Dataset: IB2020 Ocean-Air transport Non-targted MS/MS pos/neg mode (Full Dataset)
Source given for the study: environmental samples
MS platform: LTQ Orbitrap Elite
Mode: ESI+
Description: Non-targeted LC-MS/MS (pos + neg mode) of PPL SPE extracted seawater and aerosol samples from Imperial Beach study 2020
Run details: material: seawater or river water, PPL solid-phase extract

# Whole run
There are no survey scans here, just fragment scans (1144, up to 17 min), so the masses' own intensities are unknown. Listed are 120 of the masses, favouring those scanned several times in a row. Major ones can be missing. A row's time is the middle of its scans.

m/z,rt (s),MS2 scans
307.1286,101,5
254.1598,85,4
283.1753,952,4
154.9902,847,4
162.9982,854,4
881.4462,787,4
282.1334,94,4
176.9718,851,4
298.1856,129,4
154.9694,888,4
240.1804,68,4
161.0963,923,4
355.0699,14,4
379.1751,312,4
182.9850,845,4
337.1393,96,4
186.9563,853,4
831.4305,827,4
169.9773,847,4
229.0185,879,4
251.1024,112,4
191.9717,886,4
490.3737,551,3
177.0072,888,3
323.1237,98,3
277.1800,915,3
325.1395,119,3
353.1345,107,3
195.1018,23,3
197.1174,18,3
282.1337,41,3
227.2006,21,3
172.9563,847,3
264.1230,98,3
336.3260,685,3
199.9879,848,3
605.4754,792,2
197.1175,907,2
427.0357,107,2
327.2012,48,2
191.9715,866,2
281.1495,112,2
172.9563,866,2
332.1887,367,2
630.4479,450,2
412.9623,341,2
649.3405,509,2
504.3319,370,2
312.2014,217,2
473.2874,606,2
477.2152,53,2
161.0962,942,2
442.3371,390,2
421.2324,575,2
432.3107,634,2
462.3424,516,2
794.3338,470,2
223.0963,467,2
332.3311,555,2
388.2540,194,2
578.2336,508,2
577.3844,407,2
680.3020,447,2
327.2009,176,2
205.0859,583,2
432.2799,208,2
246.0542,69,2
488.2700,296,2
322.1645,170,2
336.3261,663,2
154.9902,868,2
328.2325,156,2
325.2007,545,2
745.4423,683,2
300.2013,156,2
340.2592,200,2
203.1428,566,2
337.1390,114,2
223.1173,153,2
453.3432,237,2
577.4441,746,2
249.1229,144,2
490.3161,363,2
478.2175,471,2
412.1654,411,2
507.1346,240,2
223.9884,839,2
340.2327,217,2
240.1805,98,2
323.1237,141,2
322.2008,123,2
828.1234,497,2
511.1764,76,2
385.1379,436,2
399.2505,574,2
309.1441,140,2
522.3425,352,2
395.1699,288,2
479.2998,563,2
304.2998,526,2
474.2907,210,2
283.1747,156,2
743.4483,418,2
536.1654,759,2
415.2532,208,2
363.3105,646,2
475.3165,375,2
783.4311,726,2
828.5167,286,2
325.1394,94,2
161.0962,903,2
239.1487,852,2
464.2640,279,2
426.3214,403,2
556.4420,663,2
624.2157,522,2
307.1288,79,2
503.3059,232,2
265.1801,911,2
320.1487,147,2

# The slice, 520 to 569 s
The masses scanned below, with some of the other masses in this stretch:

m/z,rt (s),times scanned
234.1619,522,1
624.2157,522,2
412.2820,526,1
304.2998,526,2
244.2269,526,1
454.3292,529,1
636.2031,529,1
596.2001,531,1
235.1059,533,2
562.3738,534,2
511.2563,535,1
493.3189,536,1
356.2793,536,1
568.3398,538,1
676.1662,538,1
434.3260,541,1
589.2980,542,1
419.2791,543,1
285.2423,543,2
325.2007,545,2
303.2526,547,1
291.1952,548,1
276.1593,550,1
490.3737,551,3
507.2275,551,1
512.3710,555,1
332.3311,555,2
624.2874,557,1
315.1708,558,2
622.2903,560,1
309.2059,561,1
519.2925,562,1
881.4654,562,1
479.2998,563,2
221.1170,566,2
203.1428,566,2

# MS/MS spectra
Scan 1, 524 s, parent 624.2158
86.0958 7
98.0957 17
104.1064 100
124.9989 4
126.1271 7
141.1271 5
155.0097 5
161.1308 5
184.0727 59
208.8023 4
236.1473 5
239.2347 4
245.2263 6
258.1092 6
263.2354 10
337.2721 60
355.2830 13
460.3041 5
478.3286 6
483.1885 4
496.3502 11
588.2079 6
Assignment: By mass alone: 141.1271 C9H17O+, 126.1271 C8H16N+, 104.1064 C5H14NO+, 98.0957 C6H12N+, 86.0958 C5H12N+. Often a marker: 104.1064 (choline); isomers are possible. Formula: undetermined. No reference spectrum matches.

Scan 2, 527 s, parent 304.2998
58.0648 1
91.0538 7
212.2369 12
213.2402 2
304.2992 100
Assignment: [M]+ of C21H38N: Benzododecinium, CCCCCCCCCCCC[N+](C)(C)Cc1ccccc1, or an isomer much like it. (p = 0.96). Class: Benzene and substituted derivatives.
Peak assignments: 58.0648 = C3H8N+ | 91.0538 = C7H7+ | 212.2369 = C14H30N+ (C7H8 lost) | 304.2992 = precursor

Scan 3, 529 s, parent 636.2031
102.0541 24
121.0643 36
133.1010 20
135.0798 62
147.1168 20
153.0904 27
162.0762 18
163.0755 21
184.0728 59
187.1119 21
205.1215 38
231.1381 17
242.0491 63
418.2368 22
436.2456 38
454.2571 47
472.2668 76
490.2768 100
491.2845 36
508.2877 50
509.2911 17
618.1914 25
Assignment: Neutral losses: H2O to 618.1914. By mass alone: 153.0904 C9H13O2+, 135.0798 C9H11O+, 133.1010 C10H13+, 121.0643 C8H9O+, 102.0541 C4H8NO2+. Formula: undetermined. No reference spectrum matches.

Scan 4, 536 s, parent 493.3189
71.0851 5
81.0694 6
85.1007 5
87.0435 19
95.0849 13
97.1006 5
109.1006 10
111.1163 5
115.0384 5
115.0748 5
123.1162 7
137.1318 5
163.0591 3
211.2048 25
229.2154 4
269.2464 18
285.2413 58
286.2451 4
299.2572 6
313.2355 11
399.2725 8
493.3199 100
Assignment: Candidate ion formulas, none certain: C25H49O7S+ 0.74; C27H46N2O4P+ 0.24. The first would be C25H48O7S as [M+H]+. Assuming C25H49O7S+: assigned product ions: 399.2725 C22H39O6+, 313.2355 C18H33O4+, 299.2572 C18H35O3+, 285.2413 C17H33O3+, 269.2464 C17H33O2+, 229.2154 C14H29O2+, 211.2048 C14H27O+, 163.0591 C6H11O5+, 137.1318 C10H17+, 123.1162 C9H15+, 115.0748 C6H11O2+, 115.0384 C5H7O3+, 111.1163 C8H15+, 109.1006 C8H13+, 97.1006 C7H13+, 95.0849 C7H11+, 87.0435 C4H7O2+, 85.1007 C6H13+, 81.0694 C6H9+, 71.0851 C5H11+. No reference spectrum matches.

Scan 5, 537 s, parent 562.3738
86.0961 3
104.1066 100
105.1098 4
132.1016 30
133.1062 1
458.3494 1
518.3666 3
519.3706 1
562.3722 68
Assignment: [M+H]+ of C32H51NO7; probably LDGCC 22:6, CCC=CCC=CCC=CCC=CCC=CCC=CCCC(=O)OCC(O)COC(OCC[N+](C)(C)C)C(=O)[O-] or a near isomer. (p = 0.80).
Peak assignments: 104.1066 = C5H14NO+ | 132.1016 = C6H14NO2+ | 562.3722 = precursor

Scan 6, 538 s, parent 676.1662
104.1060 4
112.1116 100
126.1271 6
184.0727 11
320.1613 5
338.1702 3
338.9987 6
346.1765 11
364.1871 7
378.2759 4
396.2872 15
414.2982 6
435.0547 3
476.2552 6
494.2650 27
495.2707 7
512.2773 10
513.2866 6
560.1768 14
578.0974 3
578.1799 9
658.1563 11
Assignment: By mass alone: 126.1271 C8H16N+, 112.1116 C7H14N+. Formula: undetermined. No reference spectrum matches.

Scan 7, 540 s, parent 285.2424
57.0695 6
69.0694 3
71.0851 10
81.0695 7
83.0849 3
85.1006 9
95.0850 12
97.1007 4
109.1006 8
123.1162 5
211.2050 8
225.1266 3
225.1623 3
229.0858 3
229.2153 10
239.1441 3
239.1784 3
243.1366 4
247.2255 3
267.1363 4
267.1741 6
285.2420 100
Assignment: Composition C17H33O3+; not identified further. (p = 1.00).
Peak assignments: 57.0695 = C4H9+ | 69.0694 = C5H9+ | 71.0851 = C5H11+ | 81.0695 = C6H9+ | 83.0849 = C6H11+ | 85.1006 = C6H13+ | 95.0850 = C7H11+ | 97.1007 = C7H13+ | 109.1006 = C8H13+ | 123.1162 = C9H15+ | 211.2050 = C14H27O+ (C3H6O2 lost) | 229.2153 = C14H29O2+ (C3H4O lost) | 247.2255 = C14H31O3+ (C3H2 lost) | 285.2420 = precursor

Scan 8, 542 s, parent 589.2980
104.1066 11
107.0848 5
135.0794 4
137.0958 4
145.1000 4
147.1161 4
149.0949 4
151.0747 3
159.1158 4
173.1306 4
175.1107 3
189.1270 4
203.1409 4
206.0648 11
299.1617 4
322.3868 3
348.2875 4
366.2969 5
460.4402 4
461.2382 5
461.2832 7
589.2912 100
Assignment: By mass alone: 159.1158 C12H15+, 151.0747 C9H11O2+, 147.1161 C11H15+, 137.0958 C9H13O+, 107.0848 C8H11+, 104.1066 C5H14NO+. Often a marker: 104.1066 (choline); isomers are possible. Formula: undetermined. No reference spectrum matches.

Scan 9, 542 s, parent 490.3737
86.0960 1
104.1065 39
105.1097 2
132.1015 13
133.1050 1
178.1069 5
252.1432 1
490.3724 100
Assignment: [M+H]+ of C26H51NO7; probably LDGCC 16:0, CCCCCCCCCCCCCCCC(=O)OCC(O)COC(OCC[N+](C)(C)C)C(=O)[O-] or a near isomer. (p = 0.83).
Peak assignments: 104.1065 = C5H14NO+ | 132.1015 = C6H14NO2+ | 178.1069 = C7H16NO4+ | 490.3724 = precursor

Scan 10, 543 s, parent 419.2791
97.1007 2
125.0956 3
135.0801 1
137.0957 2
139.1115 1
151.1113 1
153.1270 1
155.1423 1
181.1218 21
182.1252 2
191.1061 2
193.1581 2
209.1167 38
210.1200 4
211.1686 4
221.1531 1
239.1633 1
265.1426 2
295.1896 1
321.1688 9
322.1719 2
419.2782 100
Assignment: [M+H]+ of C25H38O5; probably smenopyrone, CCc1oc(C(C)C(O)C(C)C2=C(C)C(=O)C(C)C(C(C)CC)O2)c(C)c(=O)c1C or a near isomer. (p = 0.76). Class: Prenol lipids.
Peak assignments: 97.1007 = C7H13+ | 125.0956 = C8H13O+ | 137.0957 = C9H13O+ | 181.1218 = C11H17O2+ | 191.1061 = C12H15O2+ | 193.1581 = C13H21O+ | 209.1167 = C12H17O3+ | 211.1686 = C13H23O2+ | 265.1426 = C15H21O4+ | 321.1688 = C18H25O5+ (C7H14 lost) | 419.2782 = precursor
Ranked candidates for C25H38O5 [M+H]+: smenopyrone, CCc1oc(C(C)C(O)C(C)C2=C(C)C(=O)C(C)C(C(C)CC)O2)c(C)c(=O)c1C 0.39 | none of these 0.61

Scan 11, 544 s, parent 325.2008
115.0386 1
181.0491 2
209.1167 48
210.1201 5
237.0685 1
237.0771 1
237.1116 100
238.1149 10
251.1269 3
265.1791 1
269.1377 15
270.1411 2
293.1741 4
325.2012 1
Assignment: Ion C18H29O5+, likely [M+H]+ of C18H28O5; structure open. (p = 0.81).
Peak assignments: 209.1167 = C12H17O3+ | 237.1116 = C13H17O4+ (C5H12O lost) | 269.1377 = C14H21O5+ (C4H8 lost) | 325.2012 = precursor

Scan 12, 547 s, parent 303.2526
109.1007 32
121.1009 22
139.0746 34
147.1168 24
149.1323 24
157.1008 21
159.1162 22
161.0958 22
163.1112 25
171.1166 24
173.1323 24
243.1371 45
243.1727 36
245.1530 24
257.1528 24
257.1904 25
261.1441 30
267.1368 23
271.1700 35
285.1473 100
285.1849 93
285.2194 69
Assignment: Tentative composition C17H35O4+. Another ion of the same compound would help confirm this.

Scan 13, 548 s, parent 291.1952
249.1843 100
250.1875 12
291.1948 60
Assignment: Likely Octinoxate, CCCCC(CC)COC(=O)C=Cc1ccc(OC)cc1 (C18H26O3, [M+H]+). This scan alone may not settle the call. (p = 0.83).
Peak assignments: 249.1843 = C16H25O2+ (C2H2O lost) | 291.1948 = precursor
Ranked candidates for C18H26O3 [M+H]+: Octinoxate, CCCCC(CC)COC(=O)C=Cc1ccc(OC)cc1 0.83 | COc1cc(C)c(OC(C)=O)c2c1C(C)CCC2C(C)C 0.04 | none of these 0.13

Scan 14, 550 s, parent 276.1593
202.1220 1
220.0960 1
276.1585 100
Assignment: Ion C16H22NO3+, likely [M+H]+ of C16H21NO3; structure open. (p = 0.70).
Peak assignments: 202.1220 = C13H16NO+ (C3H6O2 lost) | 220.0960 = C12H14NO3+ (C4H8 lost) | 276.1585 = precursor

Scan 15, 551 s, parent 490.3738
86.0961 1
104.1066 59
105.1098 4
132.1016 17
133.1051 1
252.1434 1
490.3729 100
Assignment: [M+H]+ of C26H51NO7; probably LDGCC 16:0, CCCCCCCCCCCCCCCC(=O)OCC(O)COC(OCC[N+](C)(C)C)C(=O)[O-] or a near isomer. (p = 0.84).
Peak assignments: 104.1066 = C5H14NO+ | 132.1016 = C6H14NO2+ | 490.3729 = precursor

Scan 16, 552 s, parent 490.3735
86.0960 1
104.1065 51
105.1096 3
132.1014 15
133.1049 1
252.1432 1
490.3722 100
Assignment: [M+H]+ of C26H51NO7; probably LDGCC 16:0, CCCCCCCCCCCCCCCC(=O)OCC(O)COC(OCC[N+](C)(C)C)C(=O)[O-] or a near isomer. (p = 0.84).
Peak assignments: 104.1065 = C5H14NO+ | 132.1014 = C6H14NO2+ | 490.3722 = precursor

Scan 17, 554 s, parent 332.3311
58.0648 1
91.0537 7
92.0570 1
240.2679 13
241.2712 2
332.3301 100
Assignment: [M]+ of C23H42N: Benzyl-dimethyl-tetradecylammonium, CCCCCCCCCCCCCC[N+](C)(C)Cc1ccccc1, or an isomer much like it. (p = 0.96).
Peak assignments: 58.0648 = C3H8N+ | 91.0537 = C7H7+ | 240.2679 = C16H34N+ (C7H8 lost) | 332.3301 = precursor

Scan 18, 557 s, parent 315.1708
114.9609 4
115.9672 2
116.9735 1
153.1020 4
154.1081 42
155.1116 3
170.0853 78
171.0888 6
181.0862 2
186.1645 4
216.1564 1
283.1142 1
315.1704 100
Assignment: By mass alone: 154.1081 C6H12N5+, 153.1020 C8H13N2O+. Formula: undetermined. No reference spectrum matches.

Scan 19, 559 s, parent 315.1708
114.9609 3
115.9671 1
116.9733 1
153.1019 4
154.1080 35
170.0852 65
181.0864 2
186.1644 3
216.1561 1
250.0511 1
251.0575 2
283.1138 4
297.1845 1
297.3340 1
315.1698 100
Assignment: By mass alone: 154.1080 C6H12N5+, 153.1019 C8H13N2O+. Formula: undetermined. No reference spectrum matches.

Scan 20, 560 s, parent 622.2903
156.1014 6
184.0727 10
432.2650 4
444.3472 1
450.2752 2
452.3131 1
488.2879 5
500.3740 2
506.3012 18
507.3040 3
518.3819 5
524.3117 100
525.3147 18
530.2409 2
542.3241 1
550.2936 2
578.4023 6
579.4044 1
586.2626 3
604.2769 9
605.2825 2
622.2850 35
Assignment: Neutral losses: H3PO4 to 524.3117. By mass alone: 156.1014 C8H14NO2+. Formula: undetermined. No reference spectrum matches.

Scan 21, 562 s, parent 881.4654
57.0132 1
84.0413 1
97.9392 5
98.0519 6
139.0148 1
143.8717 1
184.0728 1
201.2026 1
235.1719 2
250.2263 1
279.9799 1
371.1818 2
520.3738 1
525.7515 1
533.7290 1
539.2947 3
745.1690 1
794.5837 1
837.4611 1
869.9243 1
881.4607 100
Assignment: Composition C47H70NaO14+; not identified further. Another ion of the same compound would help confirm this.

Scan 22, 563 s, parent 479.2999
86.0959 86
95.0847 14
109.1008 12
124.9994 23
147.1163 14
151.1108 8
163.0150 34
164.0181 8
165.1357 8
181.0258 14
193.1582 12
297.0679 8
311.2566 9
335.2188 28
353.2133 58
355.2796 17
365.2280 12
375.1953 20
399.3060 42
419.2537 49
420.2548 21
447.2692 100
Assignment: By mass alone: 151.1108 C10H15O+, 147.1163 C11H15+, 109.1008 C8H13+, 95.0847 C7H11+, 86.0959 C5H12N+. Formula: undetermined. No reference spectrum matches.

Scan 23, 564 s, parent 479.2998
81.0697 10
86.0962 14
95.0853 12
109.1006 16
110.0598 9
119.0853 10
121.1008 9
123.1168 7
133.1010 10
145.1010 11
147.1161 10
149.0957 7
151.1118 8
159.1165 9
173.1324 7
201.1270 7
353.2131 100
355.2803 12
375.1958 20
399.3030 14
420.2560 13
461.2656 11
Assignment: By mass alone: 159.1165 C12H15+, 149.0957 C10H13O+, 147.1161 C11H15+, 145.1010 C11H13+, 133.1010 C10H13+, 121.1008 C9H13+, 119.0853 C9H11+, 110.0598 C6H8NO+, 109.1006 C8H13+, 95.0853 C7H11+, 86.0962 C5H12N+, 81.0697 C6H9+. Formula: undetermined. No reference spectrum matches.

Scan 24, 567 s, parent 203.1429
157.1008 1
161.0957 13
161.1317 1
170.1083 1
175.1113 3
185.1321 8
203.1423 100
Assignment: Composition C14H19O+; not identified further. (p = 1.00).
Peak assignments: 157.1008 = C12H13+ (C2H6O lost) | 161.0957 = C11H13O+ (C3H6 lost) | 161.1317 = C12H17+ (C2H2O lost) | 175.1113 = C12H15O+ (C2H4 lost) | 185.1321 = C14H17+ (H2O lost) | 203.1423 = precursor

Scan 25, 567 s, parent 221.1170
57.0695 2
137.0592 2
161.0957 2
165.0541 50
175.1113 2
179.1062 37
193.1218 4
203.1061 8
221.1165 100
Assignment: Composition C13H17O3+; not identified further. (p = 1.00).
Peak assignments: 137.0592 = C8H9O2+ (C5H8O lost) | 161.0957 = C11H13O+ (C2H4O2 lost) | 165.0541 = C9H9O3+ (C4H8 lost) | 179.1062 = C11H15O2+ (C2H2O lost) | 193.1218 = C12H17O2+ (CO lost) | 203.1061 = C13H15O2+ (H2O lost) | 221.1165 = precursor

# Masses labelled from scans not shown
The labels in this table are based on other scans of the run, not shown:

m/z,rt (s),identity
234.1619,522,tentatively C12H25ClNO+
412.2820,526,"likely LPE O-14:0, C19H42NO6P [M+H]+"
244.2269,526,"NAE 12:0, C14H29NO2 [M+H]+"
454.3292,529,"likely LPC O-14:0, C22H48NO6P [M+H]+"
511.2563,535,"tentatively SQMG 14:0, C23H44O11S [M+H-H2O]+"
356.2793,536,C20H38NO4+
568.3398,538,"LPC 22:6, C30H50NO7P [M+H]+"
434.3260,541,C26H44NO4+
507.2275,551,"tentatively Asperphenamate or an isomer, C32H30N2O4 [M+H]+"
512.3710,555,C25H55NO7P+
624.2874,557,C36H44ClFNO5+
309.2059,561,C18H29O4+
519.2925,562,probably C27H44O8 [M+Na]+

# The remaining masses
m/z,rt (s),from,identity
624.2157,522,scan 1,unassigned
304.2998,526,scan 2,"Benzododecinium or an isomer, C21H38N [M]+, usually a lab contaminant"
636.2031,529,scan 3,unassigned
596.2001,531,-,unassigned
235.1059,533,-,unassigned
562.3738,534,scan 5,"likely LDGCC 22:6 or an isomer, C32H51NO7 [M+H]+"
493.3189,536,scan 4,unassigned
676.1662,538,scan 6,unassigned
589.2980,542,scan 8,unassigned
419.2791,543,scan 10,"likely smenopyrone or an isomer, C25H38O5 [M+H]+"
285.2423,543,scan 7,C17H33O3+
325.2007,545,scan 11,probably C18H28O5 [M+H]+
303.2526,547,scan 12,tentatively C17H35O4+
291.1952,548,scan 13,"likely Octinoxate, C18H26O3 [M+H]+, usually a lab contaminant"
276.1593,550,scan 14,probably C16H21NO3 [M+H]+
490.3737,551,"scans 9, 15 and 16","likely LDGCC 16:0 or an isomer, C26H51NO7 [M+H]+"
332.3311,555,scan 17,"Benzyl-dimethyl-tetradecylammonium or an isomer, C23H42N [M]+, usually a lab contaminant"
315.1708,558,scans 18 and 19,unassigned
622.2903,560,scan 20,unassigned
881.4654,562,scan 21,probably C47H70NaO14+
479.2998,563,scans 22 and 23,unassigned
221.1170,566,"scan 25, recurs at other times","C13H17O3+ (perhaps background, or a peak's tail)"
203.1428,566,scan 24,C14H19O+